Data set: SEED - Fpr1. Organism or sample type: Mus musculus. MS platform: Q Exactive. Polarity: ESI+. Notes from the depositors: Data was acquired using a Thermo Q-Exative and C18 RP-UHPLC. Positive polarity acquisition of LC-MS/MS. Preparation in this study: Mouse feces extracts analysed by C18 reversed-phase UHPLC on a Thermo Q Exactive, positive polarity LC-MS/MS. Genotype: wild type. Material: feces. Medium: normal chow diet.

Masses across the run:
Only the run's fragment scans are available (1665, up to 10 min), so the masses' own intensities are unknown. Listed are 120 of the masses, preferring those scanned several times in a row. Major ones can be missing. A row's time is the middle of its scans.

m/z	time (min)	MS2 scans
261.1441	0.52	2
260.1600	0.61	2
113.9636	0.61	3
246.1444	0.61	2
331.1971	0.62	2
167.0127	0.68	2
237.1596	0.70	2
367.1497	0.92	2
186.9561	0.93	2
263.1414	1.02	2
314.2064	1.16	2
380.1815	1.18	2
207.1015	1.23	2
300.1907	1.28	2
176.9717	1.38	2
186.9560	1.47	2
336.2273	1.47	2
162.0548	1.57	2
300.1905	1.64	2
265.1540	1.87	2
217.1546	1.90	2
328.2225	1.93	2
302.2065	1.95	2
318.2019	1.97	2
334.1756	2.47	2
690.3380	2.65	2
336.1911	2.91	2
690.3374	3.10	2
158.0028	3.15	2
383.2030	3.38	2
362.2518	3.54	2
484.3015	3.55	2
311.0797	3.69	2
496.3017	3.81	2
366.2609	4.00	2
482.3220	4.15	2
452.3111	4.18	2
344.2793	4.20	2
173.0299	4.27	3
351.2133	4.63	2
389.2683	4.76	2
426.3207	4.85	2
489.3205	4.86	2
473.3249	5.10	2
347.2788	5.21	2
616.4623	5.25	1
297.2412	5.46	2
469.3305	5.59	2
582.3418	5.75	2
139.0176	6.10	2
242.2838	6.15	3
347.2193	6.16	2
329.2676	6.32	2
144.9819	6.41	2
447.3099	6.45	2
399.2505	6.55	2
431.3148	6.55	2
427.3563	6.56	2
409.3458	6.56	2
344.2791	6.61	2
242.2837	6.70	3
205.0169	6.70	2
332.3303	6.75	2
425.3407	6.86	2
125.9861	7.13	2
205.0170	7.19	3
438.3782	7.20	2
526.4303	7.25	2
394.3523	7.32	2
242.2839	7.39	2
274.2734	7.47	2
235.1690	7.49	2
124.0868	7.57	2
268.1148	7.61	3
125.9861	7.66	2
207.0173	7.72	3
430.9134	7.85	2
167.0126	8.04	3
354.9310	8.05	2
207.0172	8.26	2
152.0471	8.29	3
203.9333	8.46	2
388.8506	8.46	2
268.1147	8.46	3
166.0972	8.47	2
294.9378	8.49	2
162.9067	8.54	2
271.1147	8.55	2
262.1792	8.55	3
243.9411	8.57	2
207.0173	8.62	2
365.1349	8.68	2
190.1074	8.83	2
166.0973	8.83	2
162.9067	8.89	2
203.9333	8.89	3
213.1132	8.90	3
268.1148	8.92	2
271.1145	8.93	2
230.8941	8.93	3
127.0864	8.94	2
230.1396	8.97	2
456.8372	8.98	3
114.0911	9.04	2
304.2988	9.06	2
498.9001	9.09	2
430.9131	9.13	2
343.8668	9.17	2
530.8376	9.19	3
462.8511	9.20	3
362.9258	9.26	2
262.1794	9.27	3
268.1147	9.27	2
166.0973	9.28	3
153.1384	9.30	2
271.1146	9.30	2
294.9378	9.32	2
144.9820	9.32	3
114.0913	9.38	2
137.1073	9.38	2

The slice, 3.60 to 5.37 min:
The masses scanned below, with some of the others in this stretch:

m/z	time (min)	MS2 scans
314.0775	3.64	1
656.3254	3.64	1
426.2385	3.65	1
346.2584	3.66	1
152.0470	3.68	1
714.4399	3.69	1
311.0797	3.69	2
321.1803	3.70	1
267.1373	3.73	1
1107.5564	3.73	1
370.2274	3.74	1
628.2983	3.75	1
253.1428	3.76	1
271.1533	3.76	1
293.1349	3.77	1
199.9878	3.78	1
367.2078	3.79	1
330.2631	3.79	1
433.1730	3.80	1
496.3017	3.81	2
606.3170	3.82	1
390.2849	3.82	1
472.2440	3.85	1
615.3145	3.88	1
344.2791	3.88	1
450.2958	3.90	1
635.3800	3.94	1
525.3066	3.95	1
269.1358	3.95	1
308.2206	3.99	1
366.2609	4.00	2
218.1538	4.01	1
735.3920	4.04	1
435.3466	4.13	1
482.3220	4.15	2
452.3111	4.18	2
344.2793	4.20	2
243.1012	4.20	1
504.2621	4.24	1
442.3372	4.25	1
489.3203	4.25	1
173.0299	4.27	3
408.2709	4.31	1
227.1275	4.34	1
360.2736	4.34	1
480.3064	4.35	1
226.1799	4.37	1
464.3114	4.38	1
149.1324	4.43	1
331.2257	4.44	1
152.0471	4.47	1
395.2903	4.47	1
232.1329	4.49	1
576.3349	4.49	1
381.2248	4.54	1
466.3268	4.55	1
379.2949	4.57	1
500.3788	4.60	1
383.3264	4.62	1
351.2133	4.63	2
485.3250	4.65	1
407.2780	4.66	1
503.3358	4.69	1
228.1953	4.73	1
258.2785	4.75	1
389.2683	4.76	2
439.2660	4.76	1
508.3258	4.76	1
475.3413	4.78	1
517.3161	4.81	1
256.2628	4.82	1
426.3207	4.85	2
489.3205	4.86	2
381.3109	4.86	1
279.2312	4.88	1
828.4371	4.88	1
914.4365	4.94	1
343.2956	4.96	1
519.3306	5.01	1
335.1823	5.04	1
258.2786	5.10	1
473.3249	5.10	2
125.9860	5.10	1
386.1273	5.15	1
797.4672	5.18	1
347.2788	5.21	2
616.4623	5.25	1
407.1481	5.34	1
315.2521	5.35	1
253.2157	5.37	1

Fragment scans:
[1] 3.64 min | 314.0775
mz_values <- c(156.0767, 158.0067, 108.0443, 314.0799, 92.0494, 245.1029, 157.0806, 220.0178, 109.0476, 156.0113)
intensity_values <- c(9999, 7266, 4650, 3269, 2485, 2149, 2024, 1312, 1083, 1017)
Fragments with one fitting formula: 156.0767 C6H10N3O2+, 108.0443 C6H6NO+, 92.0494 C6H6N+. Formula: undetermined. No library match.

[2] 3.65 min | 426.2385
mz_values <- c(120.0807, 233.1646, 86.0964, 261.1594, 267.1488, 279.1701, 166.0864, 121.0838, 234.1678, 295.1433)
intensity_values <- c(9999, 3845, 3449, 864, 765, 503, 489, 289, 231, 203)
Likely formula C24H31N3O4 ([M+H]+, ion C24H32N3O4+). (p = 1.00).
Peaks:
  m/z 86.0964 C5H12N+
  m/z 120.0807 C8H10N+
  m/z 166.0864 C9H12NO2+
  m/z 233.1646 C14H21N2O+
  m/z 261.1594 C15H21N2O2+
  m/z 267.1488 C17H19N2O+
  m/z 279.1701 C15H23N2O3+
Possible structures for C24H31N3O4 [M+H]+ (probability):
  Phe-Leu-Phe, CC(C)CC(NC(=O)C(N)Cc1ccccc1)C(=O)NC(Cc1ccccc1)C(=O)O 0.25
  Leu-Phe-Phe, CC(C)CC(N)C(=O)NC(Cc1ccccc1)C(=O)NC(Cc1ccccc1)C(=O)O 0.14
  Phe-Phe-Leu, CC(C)CC(NC(=O)C(Cc1ccccc1)NC(=O)C(N)Cc1ccccc1)C(=O)O 0.04
  Phe-Ile-Phe, CCC(C)C(NC(=O)C(N)Cc1ccccc1)C(=O)NC(Cc1ccccc1)C(=O)O 0.03
  something else 0.54

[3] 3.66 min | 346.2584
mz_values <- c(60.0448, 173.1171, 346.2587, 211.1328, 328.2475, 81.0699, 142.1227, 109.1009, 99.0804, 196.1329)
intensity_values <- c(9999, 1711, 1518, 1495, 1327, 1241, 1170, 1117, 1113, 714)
Composition C18H36NO5+; not identified further. A better scan would help confirm this. (p = 0.92).
Peaks:
  m/z 81.0699 C6H9+
  m/z 99.0804 C6H11O+
  m/z 109.1009 C8H13+
  m/z 173.1171 C9H17O3+
  m/z 328.2475 C18H34NO4+
  m/z 346.2587 C18H36NO5+ (precursor)

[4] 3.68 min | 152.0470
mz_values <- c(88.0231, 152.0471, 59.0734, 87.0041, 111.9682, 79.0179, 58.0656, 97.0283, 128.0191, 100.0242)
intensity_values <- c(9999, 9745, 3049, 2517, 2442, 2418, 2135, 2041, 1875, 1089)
Composition C6H11KNO+; not identified further. This ion alone may not settle the call. Much of the strong signal is not assigned to this ion.

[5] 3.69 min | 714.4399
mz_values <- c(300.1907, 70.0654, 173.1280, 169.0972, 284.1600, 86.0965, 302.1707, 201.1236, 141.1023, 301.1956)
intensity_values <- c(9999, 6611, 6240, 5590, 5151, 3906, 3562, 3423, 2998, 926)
Fragments with one fitting formula: 169.0972 C8H13N2O2+, 141.1023 C7H13N2O+, 86.0965 C5H12N+, 70.0654 C4H8N+. Commonly read as 86.0965 (leucine or isoleucine immonium), 70.0654 (proline immonium), though other structures fit. Formula: undetermined. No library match.

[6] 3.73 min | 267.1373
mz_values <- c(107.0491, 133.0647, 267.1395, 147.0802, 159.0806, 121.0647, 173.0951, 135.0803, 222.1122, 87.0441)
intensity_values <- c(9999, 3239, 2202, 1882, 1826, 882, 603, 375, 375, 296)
Likely formula C18H18O2 ([M+H]+, ion C18H19O2+). (p = 0.78).
Peaks:
  m/z 107.0491 C7H7O+
  m/z 121.0647 C8H9O+
  m/z 133.0647 C9H9O+
  m/z 147.0802 C10H11O+
  m/z 159.0806 C11H11O+
  m/z 173.0951 C12H13O+
  m/z 267.1395 C18H19O2+ (precursor)
Possible structures for C18H18O2 [M+H]+ (probability):
  4b,5,6,10b,11,12-hexahydrochrysene-2,8-diol, Oc1ccc2c(c1)CCC1c3ccc(O)cc3CCC21 0.08
  Oc1ccc2c(c1)CCC1(C2)Cc2ccc(O)cc2C1 0.05
  Oc1ccc2c(c1)CC1(CC2)Cc2ccc(O)cc2C1 0.04
  something else 0.83

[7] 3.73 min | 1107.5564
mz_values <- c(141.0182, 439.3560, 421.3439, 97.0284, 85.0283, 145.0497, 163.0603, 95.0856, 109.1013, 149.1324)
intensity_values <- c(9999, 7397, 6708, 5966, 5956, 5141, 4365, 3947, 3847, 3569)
[M+H]+ of C53H86O24; a weak lead is CC1(C)CC2C3=CCC4C5(C)CCC(OC6OC(C(=O)O)C(O)C(O)C6OC6OC(CO)C(O)C(O)C6OC6OC(CO)C(O)C(O)C6O)C(C)(CO)C5CCC4(C)C3(C)CCC2(C)C(OC2OCC(O)C(O)C2O)C1O or something close to it. (p = 0.53). Class: Prenol lipids.
Peaks:
  m/z 85.0283 C4H5O2+
  m/z 95.0856 C7H11+
  m/z 97.0284 C5H5O2+
  m/z 109.1013 C8H13+
  m/z 141.0182 C6H5O4+
  m/z 145.0497 C6H9O4+
  m/z 149.1324 C11H17+
  m/z 163.0603 C6H11O5+
  m/z 439.3560 C30H47O2+

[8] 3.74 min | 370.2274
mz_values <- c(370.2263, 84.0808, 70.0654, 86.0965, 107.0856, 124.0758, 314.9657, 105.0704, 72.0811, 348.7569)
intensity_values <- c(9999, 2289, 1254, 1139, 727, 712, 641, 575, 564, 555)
Fragments with one fitting formula: 124.0758 C7H10NO+, 107.0856 C8H11+, 105.0704 C8H9+, 86.0965 C5H12N+, 84.0808 C5H10N+, 72.0811 C4H10N+, 70.0654 C4H8N+. Commonly read as 86.0965 (leucine or isoleucine immonium), 84.0808 (lysine or pipecolate immonium), 70.0654 (proline immonium), though other structures fit. Formula: undetermined. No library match.

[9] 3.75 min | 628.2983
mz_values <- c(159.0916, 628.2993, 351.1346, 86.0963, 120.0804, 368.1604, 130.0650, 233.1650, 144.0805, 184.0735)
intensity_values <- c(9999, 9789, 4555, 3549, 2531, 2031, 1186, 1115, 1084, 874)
Tentative composition C34H43N3NaO7+. This ion alone may not settle the call. (p = 0.64).
Peaks:
  m/z 86.0963 C5H12N+
  m/z 120.0804 C8H10N+
  m/z 130.0650 C9H8N+
  m/z 144.0805 C10H10N+
  m/z 159.0916 C10H11N2+
  m/z 233.1650 C14H21N2O+
  m/z 628.2993 C34H43N3NaO7+ (precursor)

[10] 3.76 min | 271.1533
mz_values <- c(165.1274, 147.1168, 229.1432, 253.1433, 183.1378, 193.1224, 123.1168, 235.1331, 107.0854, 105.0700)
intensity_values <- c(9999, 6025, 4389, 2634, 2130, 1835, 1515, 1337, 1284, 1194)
Composition C14H23O5+; not identified further. (p = 1.00).
Peaks:
  m/z 105.0700 C8H9+
  m/z 107.0854 C8H11+
  m/z 123.1168 C9H15+
  m/z 147.1168 C11H15+
  m/z 165.1274 C11H17O+
  m/z 183.1378 C11H19O2+
  m/z 193.1224 C12H17O2+
  m/z 229.1432 C12H21O4+
  m/z 235.1331 C14H19O3+
  m/z 253.1433 C14H21O4+

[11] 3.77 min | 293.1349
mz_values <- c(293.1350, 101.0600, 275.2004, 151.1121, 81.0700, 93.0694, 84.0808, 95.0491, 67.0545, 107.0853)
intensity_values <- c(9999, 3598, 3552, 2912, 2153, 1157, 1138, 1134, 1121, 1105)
Fragments with one fitting formula: 151.1121 C10H15O+, 107.0853 C8H11+, 101.0600 C5H9O2+, 95.0491 C6H7O+, 93.0694 C7H9+, 84.0808 C5H10N+, 81.0700 C6H9+, 67.0545 C5H7+. Commonly read as 84.0808 (lysine or pipecolate immonium), though other structures fit. Formula: undetermined. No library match.

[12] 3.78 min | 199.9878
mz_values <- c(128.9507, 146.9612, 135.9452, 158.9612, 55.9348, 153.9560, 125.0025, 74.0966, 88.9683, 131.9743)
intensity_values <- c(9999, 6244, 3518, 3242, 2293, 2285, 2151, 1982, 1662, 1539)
Reads as inorganic or metal-containing ion. (p = 0.80)

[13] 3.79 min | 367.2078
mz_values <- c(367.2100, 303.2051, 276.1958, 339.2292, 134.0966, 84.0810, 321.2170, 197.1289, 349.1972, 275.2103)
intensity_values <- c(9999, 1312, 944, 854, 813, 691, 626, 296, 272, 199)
Precursor loses H2O to 349.1972. Fragments with one fitting formula: 134.0966 C9H12N+, 84.0810 C5H10N+. Commonly read as 84.0810 (lysine or pipecolate immonium), though other structures fit. Formula: undetermined. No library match.

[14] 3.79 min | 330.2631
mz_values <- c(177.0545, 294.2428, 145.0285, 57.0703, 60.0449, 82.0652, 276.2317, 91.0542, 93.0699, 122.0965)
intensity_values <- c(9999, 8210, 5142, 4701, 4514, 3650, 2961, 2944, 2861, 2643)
Likely formula C18H35NO4 ([M+H]+, ion C18H36NO4+). (p = 0.83).
Peaks:
  m/z 57.0703 C4H9+
  m/z 60.0449 C2H6NO+
  m/z 82.0652 C5H8N+
  m/z 91.0542 C7H7+
  m/z 93.0699 C7H9+
  m/z 122.0965 C8H12N+
  m/z 276.2317 C18H30NO+
  m/z 294.2428 C18H32NO2+

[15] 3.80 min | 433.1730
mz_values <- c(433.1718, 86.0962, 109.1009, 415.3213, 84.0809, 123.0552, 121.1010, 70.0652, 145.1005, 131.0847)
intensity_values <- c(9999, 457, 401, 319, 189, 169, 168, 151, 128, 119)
Tentative composition C23H26N2NaO5+. A better scan would help confirm this. (p = 0.69).
Peaks:
  m/z 70.0652 C4H8N+
  m/z 84.0809 C5H10N+
  m/z 86.0962 C5H12N+
  m/z 109.1009 C8H13+
  m/z 121.1010 C9H13+
  m/z 123.0552 C6H7N2O+
  m/z 131.0847 C10H11+
  m/z 145.1005 C11H13+
  m/z 433.1718 C23H26N2NaO5+ (precursor)

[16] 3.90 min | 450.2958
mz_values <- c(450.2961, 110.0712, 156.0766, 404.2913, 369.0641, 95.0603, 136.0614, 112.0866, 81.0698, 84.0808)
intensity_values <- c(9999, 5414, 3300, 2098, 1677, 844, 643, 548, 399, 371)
Level 3: related to FA 18:2 amide of histidine, with +O2 (+31.9898 Da). 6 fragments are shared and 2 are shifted. So [M+H]+ of C24H39N3O5. The scaffold is a hypothesis.
Peaks:
  m/z 81.0698 C6H9+
  m/z 95.0603 C5H7N2+
  m/z 110.0712 C5H8N3+
  m/z 112.0866 C5H10N3+
  m/z 156.0766 C6H10N3O2+
  m/z 404.2913 C23H38N3O3+
  m/z 450.2961 C24H40N3O5+ (precursor)

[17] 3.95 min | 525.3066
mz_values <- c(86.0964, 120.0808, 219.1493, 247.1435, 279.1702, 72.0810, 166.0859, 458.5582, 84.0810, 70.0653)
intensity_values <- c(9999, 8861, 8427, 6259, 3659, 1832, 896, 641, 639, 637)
Likely formula C29H40N4O5 ([M+H]+, ion C29H41N4O5+). (p = 0.97).
Peaks:
  m/z 70.0653 C4H8N+
  m/z 72.0810 C4H10N+
  m/z 84.0810 C5H10N+
  m/z 86.0964 C5H12N+
  m/z 120.0808 C8H10N+
  m/z 166.0859 C9H12NO2+
  m/z 219.1493 C13H19N2O+
  m/z 247.1435 C14H19N2O2+
  m/z 279.1702 C15H23N2O3+
Possible structures for C29H40N4O5 [M+H]+ (probability):
  CC(C)CC(NC(=O)C(NC(=O)C(N)Cc1ccccc1)C(C)C)C(=O)NC(Cc1ccccc1)C(=O)O (in silico) 0.18
  CCC(C)C(NC(=O)C(NC(=O)C(N)Cc1ccccc1)C(C)C)C(=O)NC(Cc1ccccc1)C(=O)O (in silico) 0.05
  something else 0.77

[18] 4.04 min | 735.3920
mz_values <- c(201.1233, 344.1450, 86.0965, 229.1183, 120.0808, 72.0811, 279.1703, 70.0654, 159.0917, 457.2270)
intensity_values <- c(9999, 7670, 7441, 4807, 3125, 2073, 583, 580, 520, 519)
Likely formula C35H54N6O11 ([M+H]+, ion C35H55N6O11+). (p = 0.99). Class: Polypeptides.
Peaks:
  m/z 70.0654 C4H8N+
  m/z 72.0811 C4H10N+
  m/z 86.0965 C5H12N+
  m/z 120.0808 C8H10N+
  m/z 159.0917 C10H11N2+
  m/z 201.1233 C9H17N2O3+
  m/z 279.1703 C15H23N2O3+

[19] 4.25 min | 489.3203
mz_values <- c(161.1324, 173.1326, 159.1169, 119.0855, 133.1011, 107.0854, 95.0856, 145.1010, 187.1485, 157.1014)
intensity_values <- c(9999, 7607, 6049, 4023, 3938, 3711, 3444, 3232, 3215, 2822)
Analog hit: Arjungenin | CC1(C)CCC2(C(=O)O)CCC3(C)C(=CCC4C5(C)CC(O)C(O)C(C)(CO)C5CCC43C)C2C1O | [M+H-H2O]+ | delta +1.9793 | +O -CH2. (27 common, 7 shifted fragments) Ion formula C29H45O6+. The formula is firmer than the structure.
Peaks:
  m/z 95.0856 C7H11+
  m/z 119.0855 C9H11+
  m/z 133.1011 C10H13+
  m/z 145.1010 C11H13+
  m/z 157.1014 C12H13+
  m/z 159.1169 C12H15+
  m/z 161.1324 C12H17+
  m/z 173.1326 C13H17+
  m/z 187.1485 C14H19+

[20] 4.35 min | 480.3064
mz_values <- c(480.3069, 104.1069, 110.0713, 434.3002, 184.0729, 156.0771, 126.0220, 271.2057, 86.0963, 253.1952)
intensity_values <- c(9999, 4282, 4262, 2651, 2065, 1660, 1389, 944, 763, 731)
Lipid: LPC 15:1 (C23H46NO7P, [M+H]+). Double-bond position and branching are not determined.
Peaks:
  m/z 86.0963 C5H12N+
  m/z 104.1069 C5H14NO+
  m/z 184.0729 C5H15NO4P+
  m/z 253.1952 C19H25+
  m/z 480.3069 C23H47NO7P+ (precursor)

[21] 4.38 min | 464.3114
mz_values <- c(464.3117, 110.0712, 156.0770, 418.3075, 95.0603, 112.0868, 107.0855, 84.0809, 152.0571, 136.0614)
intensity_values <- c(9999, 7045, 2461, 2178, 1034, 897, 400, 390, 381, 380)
Composition C25H42N3O5+; not identified further. (p = 0.98). Class: Carboxylic acids and derivatives.
Peaks:
  m/z 84.0809 C5H10N+
  m/z 95.0603 C5H7N2+
  m/z 107.0855 C8H11+
  m/z 110.0712 C5H8N3+
  m/z 112.0868 C5H10N3+
  m/z 156.0770 C6H10N3O2+
  m/z 418.3075 C24H40N3O3+
  m/z 464.3117 C25H42N3O5+ (precursor)

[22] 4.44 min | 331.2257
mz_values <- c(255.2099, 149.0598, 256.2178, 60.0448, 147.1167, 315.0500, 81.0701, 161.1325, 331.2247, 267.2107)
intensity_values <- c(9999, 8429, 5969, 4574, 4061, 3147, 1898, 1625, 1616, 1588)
Composition C21H31O3+; not identified further. (p = 0.98). Class: Steroids and steroid derivatives.
Peaks:
  m/z 81.0701 C6H9+
  m/z 147.1167 C11H15+
  m/z 149.0598 C9H9O2+
  m/z 161.1325 C12H17+
  m/z 255.2099 C19H27+
  m/z 256.2178 C19H28+•
  m/z 267.2107 C20H27+
  m/z 331.2247 C21H31O3+ (precursor)

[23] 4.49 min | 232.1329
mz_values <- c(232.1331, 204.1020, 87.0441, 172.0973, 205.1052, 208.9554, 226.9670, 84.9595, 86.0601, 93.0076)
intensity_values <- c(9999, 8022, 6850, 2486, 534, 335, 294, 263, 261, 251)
Composition C14H18NO2+; not identified further. (p = 0.99).
Peaks:
  m/z 87.0441 C4H7O2+
  m/z 204.1020 C12H14NO2+
  m/z 232.1331 C14H18NO2+ (precursor)

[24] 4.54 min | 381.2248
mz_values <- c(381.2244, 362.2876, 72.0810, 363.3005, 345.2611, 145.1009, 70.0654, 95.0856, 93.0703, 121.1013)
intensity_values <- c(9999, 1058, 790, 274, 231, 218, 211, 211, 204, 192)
Fragments with one fitting formula: 145.1009 C11H13+, 121.1013 C9H13+, 95.0856 C7H11+, 93.0703 C7H9+, 72.0810 C4H10N+, 70.0654 C4H8N+. Commonly read as 70.0654 (proline immonium), though other structures fit. Formula: undetermined. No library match.

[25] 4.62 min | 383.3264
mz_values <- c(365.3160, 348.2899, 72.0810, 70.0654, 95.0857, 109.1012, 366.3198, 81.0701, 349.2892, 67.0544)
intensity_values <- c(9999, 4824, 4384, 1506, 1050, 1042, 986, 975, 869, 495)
Likely formula C22H42N2O3 ([M+H]+, ion C22H43N2O3+). (p = 0.96).
Peaks:
  m/z 67.0544 C5H7+
  m/z 70.0654 C4H8N+
  m/z 72.0810 C4H10N+
  m/z 81.0701 C6H9+
  m/z 95.0857 C7H11+
  m/z 109.1012 C8H13+
  m/z 348.2899 C22H38NO2+
  m/z 365.3160 C22H41N2O2+

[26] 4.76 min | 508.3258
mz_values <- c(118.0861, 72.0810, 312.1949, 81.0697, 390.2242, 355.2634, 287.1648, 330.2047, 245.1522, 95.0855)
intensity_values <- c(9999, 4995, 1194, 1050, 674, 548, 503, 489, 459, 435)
Tentative composition C28H46NO7+. (p = 0.74).
Peaks:
  m/z 72.0810 C4H10N+
  m/z 81.0697 C6H9+
  m/z 95.0855 C7H11+
  m/z 118.0861 C5H12NO2+
  m/z 287.1648 C18H23O3+
  m/z 330.2047 C20H28NO3+
  m/z 355.2634 C24H35O2+

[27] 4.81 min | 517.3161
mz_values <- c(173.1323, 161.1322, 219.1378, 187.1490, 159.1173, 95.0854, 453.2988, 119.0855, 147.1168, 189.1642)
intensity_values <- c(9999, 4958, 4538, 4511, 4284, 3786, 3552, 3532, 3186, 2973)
Likely formula C30H44O7 ([M+H]+, ion C30H45O7+). (p = 0.96).
Peaks:
  m/z 95.0854 C7H11+
  m/z 119.0855 C9H11+
  m/z 147.1168 C11H15+
  m/z 159.1173 C12H15+
  m/z 161.1322 C12H17+
  m/z 173.1323 C13H17+
  m/z 189.1642 C14H21+
  m/z 219.1378 C14H19O2+
  m/z 453.2988 C29H41O4+

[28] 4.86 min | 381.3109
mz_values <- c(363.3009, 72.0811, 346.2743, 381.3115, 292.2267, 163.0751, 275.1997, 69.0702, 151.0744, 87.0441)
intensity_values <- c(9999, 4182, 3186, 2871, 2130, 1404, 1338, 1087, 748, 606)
Likely formula C22H40N2O3 ([M+H]+, ion C22H41N2O3+). (p = 0.94).
Peaks:
  m/z 69.0702 C5H9+
  m/z 72.0811 C4H10N+
  m/z 87.0441 C4H7O2+
  m/z 151.0744 C9H11O2+
  m/z 163.0751 C10H11O2+
  m/z 292.2267 C18H30NO2+
  m/z 346.2743 C22H36NO2+
  m/z 363.3009 C22H39N2O2+
  m/z 381.3115 C22H41N2O3+ (precursor)

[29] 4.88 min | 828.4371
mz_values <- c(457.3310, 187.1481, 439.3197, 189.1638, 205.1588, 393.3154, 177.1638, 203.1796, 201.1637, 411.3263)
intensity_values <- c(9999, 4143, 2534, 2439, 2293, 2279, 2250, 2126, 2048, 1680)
Likely formula C41H62O16 ([M+NH4]+, ion C41H66NO16+). (p = 0.98).
Peaks:
  m/z 177.1638 C13H21+
  m/z 187.1481 C14H19+
  m/z 189.1638 C14H21+
  m/z 201.1637 C15H21+
  m/z 203.1796 C15H23+
  m/z 205.1588 C14H21O+
  m/z 393.3154 C28H41O+
  m/z 411.3263 C28H43O2+
  m/z 439.3197 C29H43O3+
  m/z 457.3310 C29H45O4+

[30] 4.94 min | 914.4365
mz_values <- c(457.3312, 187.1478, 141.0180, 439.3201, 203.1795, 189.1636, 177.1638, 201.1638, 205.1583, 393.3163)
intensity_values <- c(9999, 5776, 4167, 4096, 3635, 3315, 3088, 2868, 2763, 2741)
Likely formula C44H64O19 ([M+NH4]+, ion C44H68NO19+). (p = 0.92).
Peaks:
  m/z 141.0180 C6H5O4+
  m/z 177.1638 C13H21+
  m/z 187.1478 C14H19+
  m/z 189.1636 C14H21+
  m/z 201.1638 C15H21+
  m/z 203.1795 C15H23+
  m/z 205.1583 C14H21O+
  m/z 393.3163 C28H41O+
  m/z 439.3201 C29H43O3+
  m/z 457.3312 C29H45O4+

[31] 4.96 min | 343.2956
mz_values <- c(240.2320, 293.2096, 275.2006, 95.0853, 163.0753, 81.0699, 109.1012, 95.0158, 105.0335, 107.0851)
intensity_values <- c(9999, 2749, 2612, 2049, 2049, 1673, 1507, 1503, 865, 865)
Composition C19H39N2O3+; not identified further. (p = 1.00).
Peaks:
  m/z 81.0699 C6H9+
  m/z 95.0853 C7H11+
  m/z 105.0335 C7H5O+
  m/z 107.0851 C8H11+
  m/z 109.1012 C8H13+
  m/z 163.0753 C10H11O2+
  m/z 240.2320 C15H30NO+

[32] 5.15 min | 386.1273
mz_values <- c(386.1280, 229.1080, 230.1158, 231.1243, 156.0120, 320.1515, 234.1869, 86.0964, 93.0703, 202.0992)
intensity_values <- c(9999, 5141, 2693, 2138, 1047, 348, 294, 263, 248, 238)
Likely formula C18H19N5O3S ([M+H]+, ion C18H20N5O3S+). (p = 0.97).
Peaks:
  m/z 86.0964 C5H12N+
  m/z 93.0703 C7H9+
  m/z 156.0120 C6H6NO2S+
  m/z 229.1080 C12H13N4O+
  m/z 230.1158 C12H14N4O+•
  m/z 231.1243 C12H15N4O+
  m/z 320.1515 C18H18N5O+
  m/z 386.1280 C18H20N5O3S+ (precursor)
Possible structures for C18H19N5O3S [M+H]+ (probability):
  Nc1ccc(S(=O)(=O)Nc2nc3ccccc3nc2N2CCOCC2)cc1 0.11
  something else 0.89

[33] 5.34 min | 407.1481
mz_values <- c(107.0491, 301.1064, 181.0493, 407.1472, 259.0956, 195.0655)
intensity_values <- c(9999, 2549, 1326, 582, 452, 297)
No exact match. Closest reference: a known compound, Cc1c(O)ccc2c1OCC(c1ccc(O)cc1)C2c1ccc(O)cc1 ([M+H]+ 349.1434), shifted by +58.0055 (+C2H2O2). 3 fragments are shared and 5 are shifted. Formula C24H22O6, [M+H]+. Treat the relationship as a lead only.
Peaks:
  m/z 107.0491 C7H7O+
  m/z 181.0493 C9H9O4+
  m/z 195.0655 C10H11O4+
  m/z 259.0956 C15H15O4+
  m/z 301.1064 C17H17O5+
  m/z 407.1472 C24H23O6+ (precursor)

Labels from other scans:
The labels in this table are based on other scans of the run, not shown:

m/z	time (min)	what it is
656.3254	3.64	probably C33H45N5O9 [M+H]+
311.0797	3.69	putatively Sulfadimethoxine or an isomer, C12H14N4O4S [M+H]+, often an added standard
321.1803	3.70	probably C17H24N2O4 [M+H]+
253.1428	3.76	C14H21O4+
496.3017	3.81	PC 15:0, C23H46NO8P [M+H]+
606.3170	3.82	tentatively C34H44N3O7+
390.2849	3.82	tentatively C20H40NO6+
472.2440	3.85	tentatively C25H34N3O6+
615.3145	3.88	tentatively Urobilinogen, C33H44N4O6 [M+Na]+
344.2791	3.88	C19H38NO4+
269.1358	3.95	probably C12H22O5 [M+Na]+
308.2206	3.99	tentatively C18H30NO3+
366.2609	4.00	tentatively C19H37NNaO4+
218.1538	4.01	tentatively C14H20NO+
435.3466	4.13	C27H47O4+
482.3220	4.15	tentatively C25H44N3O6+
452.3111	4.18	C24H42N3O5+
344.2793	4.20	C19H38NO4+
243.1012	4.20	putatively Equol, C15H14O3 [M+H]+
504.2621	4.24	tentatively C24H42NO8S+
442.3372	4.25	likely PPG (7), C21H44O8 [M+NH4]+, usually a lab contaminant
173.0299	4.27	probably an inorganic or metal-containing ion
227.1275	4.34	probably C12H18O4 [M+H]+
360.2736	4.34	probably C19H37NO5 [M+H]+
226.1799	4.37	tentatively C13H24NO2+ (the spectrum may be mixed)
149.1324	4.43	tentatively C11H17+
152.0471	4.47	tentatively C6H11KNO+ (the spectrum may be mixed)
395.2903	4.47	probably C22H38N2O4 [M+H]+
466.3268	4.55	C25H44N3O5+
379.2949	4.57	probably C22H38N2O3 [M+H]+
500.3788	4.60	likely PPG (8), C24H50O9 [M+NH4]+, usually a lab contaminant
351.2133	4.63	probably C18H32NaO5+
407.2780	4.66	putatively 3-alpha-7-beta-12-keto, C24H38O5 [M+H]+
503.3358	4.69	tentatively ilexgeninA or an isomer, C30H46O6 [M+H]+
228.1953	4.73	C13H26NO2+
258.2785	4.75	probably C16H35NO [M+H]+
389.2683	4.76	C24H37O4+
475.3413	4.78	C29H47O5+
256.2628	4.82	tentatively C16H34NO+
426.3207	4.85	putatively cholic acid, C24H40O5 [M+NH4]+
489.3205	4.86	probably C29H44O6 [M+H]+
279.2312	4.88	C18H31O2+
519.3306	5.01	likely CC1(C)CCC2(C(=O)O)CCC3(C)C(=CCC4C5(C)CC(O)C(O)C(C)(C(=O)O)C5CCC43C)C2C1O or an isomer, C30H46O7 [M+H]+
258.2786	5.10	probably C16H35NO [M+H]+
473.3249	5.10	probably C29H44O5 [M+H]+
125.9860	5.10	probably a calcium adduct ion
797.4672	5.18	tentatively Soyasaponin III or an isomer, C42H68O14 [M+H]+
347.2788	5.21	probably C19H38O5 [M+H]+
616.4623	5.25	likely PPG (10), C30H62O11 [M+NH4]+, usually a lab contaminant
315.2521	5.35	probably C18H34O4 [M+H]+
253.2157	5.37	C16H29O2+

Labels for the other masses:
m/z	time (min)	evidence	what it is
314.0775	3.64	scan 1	unknown
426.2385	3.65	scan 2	probably C24H31N3O4 [M+H]+
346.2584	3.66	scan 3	probably C18H36NO5+
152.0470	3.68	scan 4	probably C6H11KNO+ (the spectrum may be mixed)
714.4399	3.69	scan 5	unknown
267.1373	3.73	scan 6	probably C18H18O2 [M+H]+
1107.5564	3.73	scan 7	tentatively CC1(C)CC2C3=CCC4C5(C)CCC(OC6OC(C(=O)O)C(O)C(O)C6OC6OC(CO)C(O)C(O)C6OC6OC(CO)C(O)C(O)C6O)C(C)(CO)C5CCC4(C)C3(C)CCC2(C)C(OC2OCC(O)C(O)C2O)C1O or an isomer, C53H86O24 [M+H]+
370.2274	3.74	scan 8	unknown
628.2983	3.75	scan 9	tentatively C34H43N3NaO7+
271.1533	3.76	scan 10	C14H23O5+
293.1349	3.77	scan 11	unknown
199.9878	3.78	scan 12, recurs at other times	probably an inorganic or metal-containing ion (perhaps background, or a peak's tail)
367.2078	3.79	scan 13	unknown
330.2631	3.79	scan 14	probably C18H35NO4 [M+H]+
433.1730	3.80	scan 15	tentatively C23H26N2NaO5+
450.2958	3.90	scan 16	probably C24H39N3O5 [M+H]+
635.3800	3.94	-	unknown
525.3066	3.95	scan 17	probably C29H40N4O5 [M+H]+
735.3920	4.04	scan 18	probably C35H54N6O11 [M+H]+
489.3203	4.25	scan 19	C29H45O6+
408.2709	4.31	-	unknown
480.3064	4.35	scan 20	LPC 15:1, C23H46NO7P [M+H]+
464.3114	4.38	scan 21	C25H42N3O5+
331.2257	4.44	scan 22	C21H31O3+
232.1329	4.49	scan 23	C14H18NO2+
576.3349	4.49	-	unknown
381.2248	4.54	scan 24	unknown
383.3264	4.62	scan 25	probably C22H42N2O3 [M+H]+
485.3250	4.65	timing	probably [M+H-H2O]+ of the molecule that gives 503.3358 (tentatively ilexgeninA or an isomer)
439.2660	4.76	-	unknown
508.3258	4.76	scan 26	tentatively C28H46NO7+
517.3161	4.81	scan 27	probably C30H44O7 [M+H]+
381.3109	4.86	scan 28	probably C22H40N2O3 [M+H]+
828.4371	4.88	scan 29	probably C41H62O16 [M+NH4]+
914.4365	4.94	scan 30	probably C44H64O19 [M+NH4]+
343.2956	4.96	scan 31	C19H39N2O3+
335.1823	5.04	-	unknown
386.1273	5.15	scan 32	probably C18H19N5O3S [M+H]+
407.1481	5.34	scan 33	probably C24H22O6 [M+H]+

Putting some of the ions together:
- At 4.69 min, 2 masses probably come from one molecule, tentatively ilexgeninA or an isomer (C30H46O6): 503.3358 [M+H]+ and 485.3250 [M+H-H2O]+.